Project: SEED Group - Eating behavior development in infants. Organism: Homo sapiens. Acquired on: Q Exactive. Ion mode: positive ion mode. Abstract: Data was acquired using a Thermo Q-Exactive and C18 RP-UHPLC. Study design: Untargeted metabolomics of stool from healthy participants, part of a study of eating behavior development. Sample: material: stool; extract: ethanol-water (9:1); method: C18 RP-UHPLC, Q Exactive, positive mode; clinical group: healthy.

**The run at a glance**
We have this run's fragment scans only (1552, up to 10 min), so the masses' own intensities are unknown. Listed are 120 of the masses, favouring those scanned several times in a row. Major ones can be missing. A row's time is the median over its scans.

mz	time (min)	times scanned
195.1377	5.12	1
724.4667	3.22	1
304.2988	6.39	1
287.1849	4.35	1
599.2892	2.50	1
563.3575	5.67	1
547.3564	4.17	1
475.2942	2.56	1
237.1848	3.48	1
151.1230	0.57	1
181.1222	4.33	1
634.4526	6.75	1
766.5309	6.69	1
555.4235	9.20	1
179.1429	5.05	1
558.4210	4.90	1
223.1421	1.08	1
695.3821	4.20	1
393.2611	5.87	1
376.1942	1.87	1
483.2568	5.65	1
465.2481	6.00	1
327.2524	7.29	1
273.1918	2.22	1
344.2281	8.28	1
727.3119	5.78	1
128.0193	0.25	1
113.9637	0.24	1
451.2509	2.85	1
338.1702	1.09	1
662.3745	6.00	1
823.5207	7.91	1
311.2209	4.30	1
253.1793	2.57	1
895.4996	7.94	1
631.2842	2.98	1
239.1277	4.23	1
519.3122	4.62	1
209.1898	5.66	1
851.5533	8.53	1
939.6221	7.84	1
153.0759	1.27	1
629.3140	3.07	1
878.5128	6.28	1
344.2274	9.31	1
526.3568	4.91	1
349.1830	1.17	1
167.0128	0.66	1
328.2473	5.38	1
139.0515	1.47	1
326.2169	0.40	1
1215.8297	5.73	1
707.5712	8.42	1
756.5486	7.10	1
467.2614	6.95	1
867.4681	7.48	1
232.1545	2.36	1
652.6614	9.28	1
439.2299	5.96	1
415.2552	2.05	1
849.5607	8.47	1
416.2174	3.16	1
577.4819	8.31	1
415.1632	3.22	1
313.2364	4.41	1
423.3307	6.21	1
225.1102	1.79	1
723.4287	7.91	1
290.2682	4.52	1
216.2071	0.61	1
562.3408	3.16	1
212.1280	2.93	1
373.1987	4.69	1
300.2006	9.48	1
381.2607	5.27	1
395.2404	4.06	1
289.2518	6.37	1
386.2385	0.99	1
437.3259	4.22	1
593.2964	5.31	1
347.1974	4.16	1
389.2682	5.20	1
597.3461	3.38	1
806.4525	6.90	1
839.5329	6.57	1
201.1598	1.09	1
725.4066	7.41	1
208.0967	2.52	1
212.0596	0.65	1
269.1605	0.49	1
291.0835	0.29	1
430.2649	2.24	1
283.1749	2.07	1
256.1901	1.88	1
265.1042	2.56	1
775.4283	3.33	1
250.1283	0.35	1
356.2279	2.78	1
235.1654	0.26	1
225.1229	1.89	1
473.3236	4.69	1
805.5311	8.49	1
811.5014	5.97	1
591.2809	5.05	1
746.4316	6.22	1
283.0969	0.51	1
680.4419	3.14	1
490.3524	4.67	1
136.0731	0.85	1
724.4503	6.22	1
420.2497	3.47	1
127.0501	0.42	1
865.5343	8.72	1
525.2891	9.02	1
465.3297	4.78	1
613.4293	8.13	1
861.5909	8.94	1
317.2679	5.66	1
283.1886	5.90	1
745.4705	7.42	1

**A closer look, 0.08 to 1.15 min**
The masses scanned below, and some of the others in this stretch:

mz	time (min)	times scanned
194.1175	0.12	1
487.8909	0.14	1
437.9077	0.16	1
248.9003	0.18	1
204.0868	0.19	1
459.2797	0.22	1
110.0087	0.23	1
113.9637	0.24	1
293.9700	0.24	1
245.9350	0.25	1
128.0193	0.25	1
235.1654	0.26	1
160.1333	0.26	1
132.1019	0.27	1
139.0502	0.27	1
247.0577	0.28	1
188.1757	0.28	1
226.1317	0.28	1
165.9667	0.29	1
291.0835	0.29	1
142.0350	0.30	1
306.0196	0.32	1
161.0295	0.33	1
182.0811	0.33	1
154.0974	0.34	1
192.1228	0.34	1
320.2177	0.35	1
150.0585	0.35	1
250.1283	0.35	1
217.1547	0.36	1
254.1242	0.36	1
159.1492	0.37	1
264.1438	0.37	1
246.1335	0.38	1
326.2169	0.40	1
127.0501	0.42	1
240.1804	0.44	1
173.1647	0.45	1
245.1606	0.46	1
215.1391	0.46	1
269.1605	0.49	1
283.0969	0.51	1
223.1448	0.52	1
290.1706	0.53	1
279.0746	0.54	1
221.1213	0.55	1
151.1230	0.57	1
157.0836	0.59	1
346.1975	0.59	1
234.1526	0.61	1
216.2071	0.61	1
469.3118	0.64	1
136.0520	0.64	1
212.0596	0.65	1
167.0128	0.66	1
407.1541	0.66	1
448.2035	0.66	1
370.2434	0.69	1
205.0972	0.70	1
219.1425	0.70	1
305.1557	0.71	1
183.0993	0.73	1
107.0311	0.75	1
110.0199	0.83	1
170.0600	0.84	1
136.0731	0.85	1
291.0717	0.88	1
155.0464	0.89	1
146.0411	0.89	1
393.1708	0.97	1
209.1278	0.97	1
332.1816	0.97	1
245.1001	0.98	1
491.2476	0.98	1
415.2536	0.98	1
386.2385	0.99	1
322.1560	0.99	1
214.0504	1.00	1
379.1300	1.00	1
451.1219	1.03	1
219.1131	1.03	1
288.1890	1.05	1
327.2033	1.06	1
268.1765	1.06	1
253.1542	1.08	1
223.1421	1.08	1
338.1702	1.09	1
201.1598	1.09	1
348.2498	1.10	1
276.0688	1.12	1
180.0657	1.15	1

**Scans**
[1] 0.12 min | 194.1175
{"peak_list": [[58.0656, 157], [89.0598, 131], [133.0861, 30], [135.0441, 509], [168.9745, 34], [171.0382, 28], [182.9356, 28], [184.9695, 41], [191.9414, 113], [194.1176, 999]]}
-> Composition C11H16NO2+; not identified further. (p = 0.99).
Structure candidates for C11H16NO2 [M]+, most likely first:
28% (4-carboxyphenyl)methyl-trimethylazanium, C[N+](C)(C)Cc1ccc(C(=O)O)cc1
72% not listed
Peak formulas, by exact mass:
194.1176 C11H16NO2+ precursor
135.0441 C8H7O2+
58.0656 C3H8N+

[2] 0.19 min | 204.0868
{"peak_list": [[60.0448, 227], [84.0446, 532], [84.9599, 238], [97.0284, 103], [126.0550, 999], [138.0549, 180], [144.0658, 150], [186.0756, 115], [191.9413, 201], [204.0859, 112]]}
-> Composition C8H14NO5+; not identified further. (p = 1.00).
Peak formulas, by exact mass:
204.0859 C8H14NO5+ precursor
186.0756 C8H12NO4+
144.0658 C6H10NO3+
138.0549 C7H8NO2+
126.0550 C6H8NO2+
97.0284 C5H5O2+
84.0446 C4H6NO+
60.0448 C2H6NO+

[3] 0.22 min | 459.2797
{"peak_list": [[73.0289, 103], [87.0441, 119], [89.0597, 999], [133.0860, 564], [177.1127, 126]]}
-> decaethylene glycol, OCCOCCOCCOCCOCCOCCOCCOCCOCCOCCO; C20H42O11, [M+H]+. No standard was run. (p = 0.91). Likely class: Organooxygen compounds.
Structure candidates for C20H42O11 [M+H]+, most likely first:
91% decaethylene glycol, OCCOCCOCCOCCOCCOCCOCCOCCOCCOCCO
9% not listed
Peak formulas, by exact mass:
177.1127 C8H17O4+ from *CCOCCOCCOCCO
89.0597 C4H9O2+ from *CCOCCO
87.0441 C4H7O2+
73.0289 C3H5O2+

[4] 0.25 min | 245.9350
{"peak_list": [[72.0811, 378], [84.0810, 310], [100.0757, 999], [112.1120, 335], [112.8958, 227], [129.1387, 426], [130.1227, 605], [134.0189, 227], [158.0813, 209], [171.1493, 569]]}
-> Formula: undetermined. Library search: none.

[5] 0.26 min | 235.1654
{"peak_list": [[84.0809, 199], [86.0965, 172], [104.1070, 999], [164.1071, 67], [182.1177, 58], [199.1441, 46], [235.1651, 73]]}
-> Likely formula C10H22N2O4 ([M+H]+, ion C10H23N2O4+). (p = 0.90).
Peak formulas, by exact mass:
235.1651 C10H23N2O4+ precursor
199.1441 C10H19N2O2+
182.1177 C10H16NO2+
164.1071 C10H14NO+
104.1070 C5H14NO+
86.0965 C5H12N+
84.0809 C5H10N+

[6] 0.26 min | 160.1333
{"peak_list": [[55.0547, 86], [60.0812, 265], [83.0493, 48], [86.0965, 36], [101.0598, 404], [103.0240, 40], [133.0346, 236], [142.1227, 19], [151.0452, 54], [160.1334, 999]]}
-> Composition C8H18NO2+; not identified further. (p = 1.00).
Peak formulas, by exact mass:
160.1334 C8H18NO2+ precursor
142.1227 C8H16NO+
101.0598 C5H9O2+
86.0965 C5H12N+
83.0493 C5H7O+
60.0812 C3H10N+
55.0547 C4H7+

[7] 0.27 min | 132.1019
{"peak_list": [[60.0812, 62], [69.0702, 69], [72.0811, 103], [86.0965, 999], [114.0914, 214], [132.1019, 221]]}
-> Composition C6H14NO2+; not identified further. (p = 1.00). Likely class: Carboxylic acids and derivatives.
Peak formulas, by exact mass:
132.1019 C6H14NO2+ precursor
114.0914 C6H12NO+
86.0965 C5H12N+
72.0811 C4H10N+
69.0702 C5H9+
60.0812 C3H10N+

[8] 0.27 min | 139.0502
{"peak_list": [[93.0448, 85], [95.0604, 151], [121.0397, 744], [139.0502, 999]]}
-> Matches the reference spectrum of Urocanic acid. Formula C6H6N2O2, ion [M+H]+, structure O=C(O)C=Cc1c[nH]cn1. (Azoles).
Peak formulas, by exact mass:
139.0502 C6H7N2O2+ precursor
121.0397 C6H5N2O+
95.0604 C5H7N2+
93.0448 C5H5N2+

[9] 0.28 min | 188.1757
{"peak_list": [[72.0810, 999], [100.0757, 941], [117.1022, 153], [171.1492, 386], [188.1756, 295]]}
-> C9H21N3O, seen as [M+H]+. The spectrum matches N1-Acetylspermidine, CC(=O)NCCCNCCCCN (MSI level 2).
Peak formulas, by exact mass:
188.1756 C9H22N3O+ precursor
171.1492 C9H19N2O+
117.1022 C5H13N2O+ from *NCCCNC(C)=O
100.0757 C5H10NO+ from *CCCNC(C)=O
72.0810 C4H10N+ from *CCCCN

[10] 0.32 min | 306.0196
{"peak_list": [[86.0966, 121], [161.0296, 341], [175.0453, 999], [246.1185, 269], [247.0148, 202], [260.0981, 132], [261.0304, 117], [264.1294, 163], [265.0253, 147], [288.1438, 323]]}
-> Fragments with one fitting formula: 86.0966 C5H12N+. Formula: undetermined. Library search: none.

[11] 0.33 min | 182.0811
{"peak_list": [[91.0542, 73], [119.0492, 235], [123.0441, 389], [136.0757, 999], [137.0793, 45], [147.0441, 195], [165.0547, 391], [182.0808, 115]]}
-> Level 2: Tyrosine | C9H11NO3 | [M+H]+ | NC(Cc1ccc(O)cc1)C(=O)O.
Peak formulas, by exact mass:
182.0808 C9H12NO3+ precursor
165.0547 C9H9O3+
147.0441 C9H7O2+
136.0757 C8H10NO+
123.0441 C7H7O2+
119.0492 C8H7O+
91.0542 C7H7+

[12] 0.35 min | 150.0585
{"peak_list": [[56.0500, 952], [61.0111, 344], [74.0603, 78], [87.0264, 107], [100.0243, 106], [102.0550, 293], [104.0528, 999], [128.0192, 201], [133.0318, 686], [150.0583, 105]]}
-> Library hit: Methionine; C5H11NO2S; [M+H]+; CSCCC(N)C(=O)O.
Peak formulas, by exact mass:
150.0583 C5H12NO2S+ precursor
133.0318 C5H9O2S+
104.0528 C4H10NS+
102.0550 C4H8NO2+
87.0264 C4H7S+
74.0603 C3H8NO+
61.0111 C2H5S+
56.0500 C3H6N+

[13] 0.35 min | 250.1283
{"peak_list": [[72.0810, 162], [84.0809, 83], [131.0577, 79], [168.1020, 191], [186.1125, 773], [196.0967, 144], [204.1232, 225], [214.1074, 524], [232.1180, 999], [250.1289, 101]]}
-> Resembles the [M+H]+ spectrum of a known compound (CC(C)CC(NC(C=O)C(O)C(O)C(O)CO)C(=O)O, m/z 294.1547); the precursor differs by -C2H4O. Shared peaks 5, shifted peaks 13. That gives C10H19NO6 ([M+H]+). Treat the relationship as a lead only.
Peak formulas, by exact mass:
250.1289 C10H20NO6+ precursor
232.1180 C10H18NO5+
214.1074 C10H16NO4+
204.1232 C9H18NO4+
196.0967 C10H14NO3+
186.1125 C9H16NO3+
168.1020 C9H14NO2+
84.0809 C5H10N+

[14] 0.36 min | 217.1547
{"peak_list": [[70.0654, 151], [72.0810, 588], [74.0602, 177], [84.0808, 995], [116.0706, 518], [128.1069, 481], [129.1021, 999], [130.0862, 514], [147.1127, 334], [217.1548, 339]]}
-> Level 3: C10H20N2O3 | [M+H]+ | Lys-C4:0 or isomer | C(CC)C(=O)NC(CCCCN)C(=O)O The spectrum does not separate it from C4:0 N-Acyl Lysine (CCCC(=O)NCCCCC(N)C(=O)O).
Peak formulas, by exact mass:
217.1548 C10H21N2O3+ precursor
147.1127 C6H15N2O2+
130.0862 C6H12NO2+
129.1021 C6H13N2O+
116.0706 C5H10NO2+
84.0808 C5H10N+
74.0602 C3H8NO+
72.0810 C4H10N+
70.0654 C4H8N+

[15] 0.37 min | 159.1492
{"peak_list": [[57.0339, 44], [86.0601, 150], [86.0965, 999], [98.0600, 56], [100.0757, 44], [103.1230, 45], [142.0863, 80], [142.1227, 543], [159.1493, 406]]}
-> [M+H]+ of C3:0 Cadaverine (C8H18N2O); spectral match. CCC(=O)NCCCCCN.
Peak formulas, by exact mass:
159.1493 C8H19N2O+ precursor
142.1227 C8H16NO+
103.1230 C5H15N2+ from *NCCCCCN
86.0965 C5H12N+ from *CCCCCN
86.0601 C4H8NO+ from *CNC(=O)CC
57.0339 C3H5O+

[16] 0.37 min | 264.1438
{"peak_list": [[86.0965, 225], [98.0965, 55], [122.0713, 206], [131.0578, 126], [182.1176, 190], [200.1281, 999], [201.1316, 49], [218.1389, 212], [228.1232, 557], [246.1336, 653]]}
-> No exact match. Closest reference: a known compound, CC(C)CC(NC(C=O)C(O)C(O)C(O)CO)C(=O)O ([M+H]+ 294.1547), shifted by -30.0106 (-CH2O). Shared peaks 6, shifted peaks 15. So [M+H]+ of C11H21NO6. The link is tentative.
Peak formulas, by exact mass:
246.1336 C11H20NO5+
228.1232 C11H18NO4+
218.1389 C10H20NO4+
200.1281 C10H18NO3+
182.1176 C10H16NO2+
98.0965 C6H12N+
86.0965 C5H12N+

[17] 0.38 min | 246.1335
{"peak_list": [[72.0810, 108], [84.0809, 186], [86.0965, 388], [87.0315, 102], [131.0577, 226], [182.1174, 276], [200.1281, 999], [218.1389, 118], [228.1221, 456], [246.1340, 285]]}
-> Comes out with scan 16, and together they fit one molecule, C11H21NO6, as [M+H]+ there and [M+H-H2O]+ here. The ion is then C11H20NO5+.
Peak formulas, by exact mass:
246.1340 C11H20NO5+ precursor
228.1221 C11H18NO4+
218.1389 C10H20NO4+
200.1281 C10H18NO3+
182.1174 C10H16NO2+
86.0965 C5H12N+
84.0809 C5H10N+
72.0810 C4H10N+

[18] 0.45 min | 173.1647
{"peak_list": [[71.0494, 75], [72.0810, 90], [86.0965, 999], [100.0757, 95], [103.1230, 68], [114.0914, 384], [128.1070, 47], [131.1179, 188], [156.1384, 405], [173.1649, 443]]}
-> Likely formula C9H20N2O ([M+H]+, ion C9H21N2O+). (p = 1.00). Likely class: Carboximidic acids and derivatives.
Structure candidates for C9H20N2O [M+H]+, most likely first:
10% N-(5-aminopentyl)butanamide, CCCC(=O)NCCCCCN (in silico)
9% N-(5-aminopentyl)-2-methylpropanamide, CC(C)C(=O)NCCCCCN
81% not listed
Peak formulas, by exact mass:
173.1649 C9H21N2O+ precursor
156.1384 C9H18NO+
131.1179 C6H15N2O+
128.1070 C7H14NO+
114.0914 C6H12NO+
103.1230 C5H15N2+
100.0757 C5H10NO+
86.0965 C5H12N+
72.0810 C4H10N+
71.0494 C4H7O+

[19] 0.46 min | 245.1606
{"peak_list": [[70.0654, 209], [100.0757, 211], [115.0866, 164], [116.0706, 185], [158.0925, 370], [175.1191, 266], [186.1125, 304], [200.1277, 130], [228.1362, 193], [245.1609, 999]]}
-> [M+H]+ of C10H20N4O3. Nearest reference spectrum C4:0 N-Acyl Arginine, N(C(=O)CCC)C(CCCN=C(N)N)C(=O)O; the fit is partial, so an isomer is as likely.
Peak formulas, by exact mass:
245.1609 C10H21N4O3+ precursor
186.1125 C9H16NO3+
175.1191 C6H15N4O2+
158.0925 C6H12N3O2+
116.0706 C5H10NO2+
115.0866 C5H11N2O+
100.0757 C5H10NO+
70.0654 C4H8N+

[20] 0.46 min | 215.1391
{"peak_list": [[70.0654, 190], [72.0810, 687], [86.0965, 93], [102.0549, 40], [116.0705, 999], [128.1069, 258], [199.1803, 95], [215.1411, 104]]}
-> Valylproline, C10H18N2O3, [M+H]+, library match (level 2). SMILES C1(C(=O)O)CCCN1C(=O)C(N)C(C)C. Belongs to Carboxylic acids and derivatives.
Peak formulas, by exact mass:
215.1411 C10H19N2O3+ precursor
116.0705 C5H10NO2+ from *N1CCCC1C(=O)O
86.0965 C5H12N+
72.0810 C4H10N+ valine immonium
70.0654 C4H8N+ pyrrolinium (proline/pyrrolidine immonium)

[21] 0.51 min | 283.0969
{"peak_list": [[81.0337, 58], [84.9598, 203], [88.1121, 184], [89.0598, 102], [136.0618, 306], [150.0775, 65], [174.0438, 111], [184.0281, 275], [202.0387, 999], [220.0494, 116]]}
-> Reads as calcium adduct ion (CaC11H19N2O4+). (p = 0.77)

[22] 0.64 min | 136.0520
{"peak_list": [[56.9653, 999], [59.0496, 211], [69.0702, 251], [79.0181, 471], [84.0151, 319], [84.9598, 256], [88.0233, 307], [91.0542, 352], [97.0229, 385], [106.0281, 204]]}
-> Fragments with one fitting formula: 91.0542 C7H7+, 79.0181 C5H3O+, 69.0702 C5H9+, 59.0496 C3H7O+. Commonly read as 91.0542 (benzyl or tropylium), though other structures fit. Formula: undetermined. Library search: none.

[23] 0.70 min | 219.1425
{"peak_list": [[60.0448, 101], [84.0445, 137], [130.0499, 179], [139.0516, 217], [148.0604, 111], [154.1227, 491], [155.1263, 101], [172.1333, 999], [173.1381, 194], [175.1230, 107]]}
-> Composition C10H20NO4+; not identified further. What was isolated is the M+1 isotope of that ion. (p = 0.95)

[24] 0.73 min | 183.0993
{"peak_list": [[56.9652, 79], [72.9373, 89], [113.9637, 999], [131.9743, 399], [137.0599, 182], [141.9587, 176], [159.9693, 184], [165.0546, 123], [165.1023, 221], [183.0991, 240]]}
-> Reads as inorganic or metal-containing ion. (p = 0.80)

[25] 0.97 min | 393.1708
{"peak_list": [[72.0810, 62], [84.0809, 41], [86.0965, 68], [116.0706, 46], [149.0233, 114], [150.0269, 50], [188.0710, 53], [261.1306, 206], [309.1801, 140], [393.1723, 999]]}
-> Mass differences fit C5H8O4 to 261.1306. Fragments with one fitting formula: 116.0706 C5H10NO2+, 86.0965 C5H12N+, 84.0809 C5H10N+, 72.0810 C4H10N+. Commonly read as 86.0965 (leucine or isoleucine immonium), 84.0809 (lysine or pipecolate immonium), though other structures fit. Formula: undetermined. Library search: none.

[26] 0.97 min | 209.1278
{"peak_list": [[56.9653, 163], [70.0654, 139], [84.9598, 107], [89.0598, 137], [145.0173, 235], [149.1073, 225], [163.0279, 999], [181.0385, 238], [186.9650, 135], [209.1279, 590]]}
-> Best ion formula, uncertain: C11H17N2O2+. Much of the strong signal is not assigned to this ion.

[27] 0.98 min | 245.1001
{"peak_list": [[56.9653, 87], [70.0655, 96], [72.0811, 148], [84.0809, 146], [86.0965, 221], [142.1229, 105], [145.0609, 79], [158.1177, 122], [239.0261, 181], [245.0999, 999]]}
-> Fragments with one fitting formula: 86.0965 C5H12N+, 84.0809 C5H10N+, 72.0811 C4H10N+, 70.0655 C4H8N+. Commonly read as 86.0965 (leucine or isoleucine immonium), 84.0809 (lysine or pipecolate immonium), 70.0655 (proline immonium), though other structures fit. Formula: undetermined. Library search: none.

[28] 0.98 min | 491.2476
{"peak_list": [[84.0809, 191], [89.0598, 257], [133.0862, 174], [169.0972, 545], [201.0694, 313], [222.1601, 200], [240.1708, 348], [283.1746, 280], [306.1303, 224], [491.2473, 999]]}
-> Fragments with one fitting formula: 89.0598 C4H9O2+, 84.0809 C5H10N+. Commonly read as 89.0598 (polyethylene glycol unit), 84.0809 (lysine or pipecolate immonium), though other structures fit. Formula: undetermined. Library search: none.

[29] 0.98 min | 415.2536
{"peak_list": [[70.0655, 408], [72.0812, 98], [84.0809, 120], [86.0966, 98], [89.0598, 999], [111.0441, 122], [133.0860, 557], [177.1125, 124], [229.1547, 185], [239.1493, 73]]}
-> Likely formula C19H34N4O6 ([M+H]+, ion C19H35N4O6+). A better scan would help confirm this. (p = 0.90).
Peak formulas, by exact mass:
229.1547 C11H21N2O3+
111.0441 C6H7O2+
89.0598 C4H9O2+
86.0966 C5H12N+
84.0809 C5H10N+
72.0812 C4H10N+
70.0655 C4H8N+

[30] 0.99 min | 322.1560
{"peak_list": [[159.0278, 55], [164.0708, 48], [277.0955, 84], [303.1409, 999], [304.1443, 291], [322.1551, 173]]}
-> Best ion formula, uncertain: C16H24N3O2S+. A better scan would help confirm this. (p = 0.66).
Structure candidates for C16H23N3O2S [M+H]+, most likely first:
24% CCCCOCC(O)CCc1n[nH]c(=S)n1-c1ccccc1
76% not listed
Peak formulas, by exact mass:
322.1551 C16H24N3O2S+ precursor
303.1409 C16H21N3OS+•
164.0708 C9H10NO2+

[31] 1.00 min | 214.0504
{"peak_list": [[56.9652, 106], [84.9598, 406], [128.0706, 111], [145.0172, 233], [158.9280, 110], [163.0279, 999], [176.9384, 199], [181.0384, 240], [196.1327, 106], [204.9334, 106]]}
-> Composition C7H13NNaO3S+; not identified further. This ion alone may not settle the call.

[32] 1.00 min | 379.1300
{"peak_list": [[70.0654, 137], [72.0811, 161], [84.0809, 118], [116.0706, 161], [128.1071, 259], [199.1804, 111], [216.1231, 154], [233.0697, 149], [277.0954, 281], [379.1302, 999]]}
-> Fragments with one fitting formula: 116.0706 C5H10NO2+, 84.0809 C5H10N+, 72.0811 C4H10N+, 70.0654 C4H8N+. Commonly read as 84.0809 (lysine or pipecolate immonium), 70.0654 (proline immonium), though other structures fit. Formula: undetermined. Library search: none.

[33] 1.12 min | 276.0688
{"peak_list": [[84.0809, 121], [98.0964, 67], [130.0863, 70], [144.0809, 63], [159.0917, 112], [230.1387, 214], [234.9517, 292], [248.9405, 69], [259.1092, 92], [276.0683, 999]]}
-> Fragments with one fitting formula: 144.0809 C10H10N+. Formula: undetermined. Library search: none.

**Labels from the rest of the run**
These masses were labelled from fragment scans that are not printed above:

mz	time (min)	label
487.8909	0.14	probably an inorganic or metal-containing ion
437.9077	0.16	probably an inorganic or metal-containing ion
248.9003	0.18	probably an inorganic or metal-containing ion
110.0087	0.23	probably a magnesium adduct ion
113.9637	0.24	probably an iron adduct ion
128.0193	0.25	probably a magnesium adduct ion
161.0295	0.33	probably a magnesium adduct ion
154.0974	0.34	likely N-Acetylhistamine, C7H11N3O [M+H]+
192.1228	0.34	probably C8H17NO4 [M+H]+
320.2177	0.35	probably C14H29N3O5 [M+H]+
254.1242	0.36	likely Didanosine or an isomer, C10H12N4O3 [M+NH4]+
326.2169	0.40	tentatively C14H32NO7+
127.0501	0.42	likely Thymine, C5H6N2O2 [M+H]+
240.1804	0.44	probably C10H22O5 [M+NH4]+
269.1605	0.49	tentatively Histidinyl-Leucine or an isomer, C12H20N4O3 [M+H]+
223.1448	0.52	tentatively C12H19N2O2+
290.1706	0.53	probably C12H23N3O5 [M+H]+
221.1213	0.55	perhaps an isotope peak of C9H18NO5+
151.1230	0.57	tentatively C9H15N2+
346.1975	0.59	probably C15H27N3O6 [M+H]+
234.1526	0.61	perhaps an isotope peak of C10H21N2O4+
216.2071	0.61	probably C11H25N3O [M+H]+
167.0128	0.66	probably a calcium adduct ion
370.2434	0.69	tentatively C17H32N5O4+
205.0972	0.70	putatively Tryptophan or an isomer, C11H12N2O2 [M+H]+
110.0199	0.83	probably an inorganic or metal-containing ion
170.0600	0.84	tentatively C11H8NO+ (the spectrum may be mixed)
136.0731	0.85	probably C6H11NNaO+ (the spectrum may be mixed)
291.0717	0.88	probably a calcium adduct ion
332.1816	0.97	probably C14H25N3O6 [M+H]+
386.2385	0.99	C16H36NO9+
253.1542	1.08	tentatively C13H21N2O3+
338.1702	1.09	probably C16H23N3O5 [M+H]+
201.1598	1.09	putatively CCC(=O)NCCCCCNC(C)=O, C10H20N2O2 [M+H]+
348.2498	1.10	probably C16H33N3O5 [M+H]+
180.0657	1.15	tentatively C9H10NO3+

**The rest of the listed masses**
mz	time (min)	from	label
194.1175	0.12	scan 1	C11H16NO2+
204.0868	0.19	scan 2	C8H14NO5+
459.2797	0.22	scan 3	decaethylene glycol, C20H42O11 [M+H]+, usually a lab contaminant
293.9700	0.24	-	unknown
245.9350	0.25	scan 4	unknown
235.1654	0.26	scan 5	probably C10H22N2O4 [M+H]+
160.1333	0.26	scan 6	C8H18NO2+
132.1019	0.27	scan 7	C6H14NO2+
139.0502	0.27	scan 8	putatively Urocanic acid, C6H6N2O2 [M+H]+
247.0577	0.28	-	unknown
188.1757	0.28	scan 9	putatively N1-Acetylspermidine, C9H21N3O [M+H]+
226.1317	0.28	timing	probably [M+K]+ of the molecule that gives 188.1757 (putatively N1-Acetylspermidine)
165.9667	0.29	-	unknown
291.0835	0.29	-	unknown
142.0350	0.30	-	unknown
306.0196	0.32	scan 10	unknown
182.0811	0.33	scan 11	putatively Tyrosine, C9H11NO3 [M+H]+
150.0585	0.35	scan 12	putatively Methionine, C5H11NO2S [M+H]+
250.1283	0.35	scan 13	probably C10H19NO6 [M+H]+
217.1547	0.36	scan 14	tentatively Lys-C4:0 or an isomer, C10H20N2O3 [M+H]+
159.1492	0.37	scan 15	putatively C3:0 Cadaverine, C8H18N2O [M+H]+
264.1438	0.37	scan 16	probably C11H21NO6 [M+H]+
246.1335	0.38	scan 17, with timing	probably [M+H-H2O]+ of the molecule that gives 264.1438 (C11H21NO6)
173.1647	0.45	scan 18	probably C9H20N2O [M+H]+
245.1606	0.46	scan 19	tentatively C4:0 N-Acyl Arginine or an isomer, C10H20N4O3 [M+H]+
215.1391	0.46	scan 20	putatively Valylproline, C10H18N2O3 [M+H]+
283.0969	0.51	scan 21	probably a calcium adduct ion
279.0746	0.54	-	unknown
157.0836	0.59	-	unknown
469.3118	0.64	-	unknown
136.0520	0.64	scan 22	unknown
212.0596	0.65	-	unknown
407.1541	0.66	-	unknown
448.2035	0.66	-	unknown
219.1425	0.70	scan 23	perhaps an isotope peak of C10H20NO4+
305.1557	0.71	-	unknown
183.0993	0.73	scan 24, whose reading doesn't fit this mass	unknown
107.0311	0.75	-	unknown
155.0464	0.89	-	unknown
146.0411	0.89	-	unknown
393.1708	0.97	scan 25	unknown
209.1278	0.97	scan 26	tentatively C11H17N2O2+ (the spectrum may be mixed)
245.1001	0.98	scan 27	unknown
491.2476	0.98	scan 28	unknown
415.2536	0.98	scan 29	probably C19H34N4O6 [M+H]+
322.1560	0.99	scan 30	tentatively C16H24N3O2S+
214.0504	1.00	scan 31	probably C7H13NNaO3S+
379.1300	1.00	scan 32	unknown
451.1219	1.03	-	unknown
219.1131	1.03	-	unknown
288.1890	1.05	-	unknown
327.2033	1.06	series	likely an ethoxylated polymer, in a series with steps of C2H4O
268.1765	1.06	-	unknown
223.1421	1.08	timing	probably [M+Na]+ of the molecule that gives 201.1598 (putatively CCC(=O)NCCCCCNC(C)=O)
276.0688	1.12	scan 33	unknown

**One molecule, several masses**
- At 0.28 min, 2 masses probably come from one molecule, putatively N1-Acetylspermidine (C9H21N3O): 188.1757 [M+H]+ and 226.1317 [M+K]+.
- At 0.37 min, 2 masses probably come from one molecule, C11H21NO6: 264.1438 [M+H]+ and 246.1335 [M+H-H2O]+.
- At 1.09 min, 2 masses probably come from one molecule, putatively CCC(=O)NCCCCCNC(C)=O (C10H20N2O2): 201.1598 [M+H]+ and 223.1421 [M+Na]+.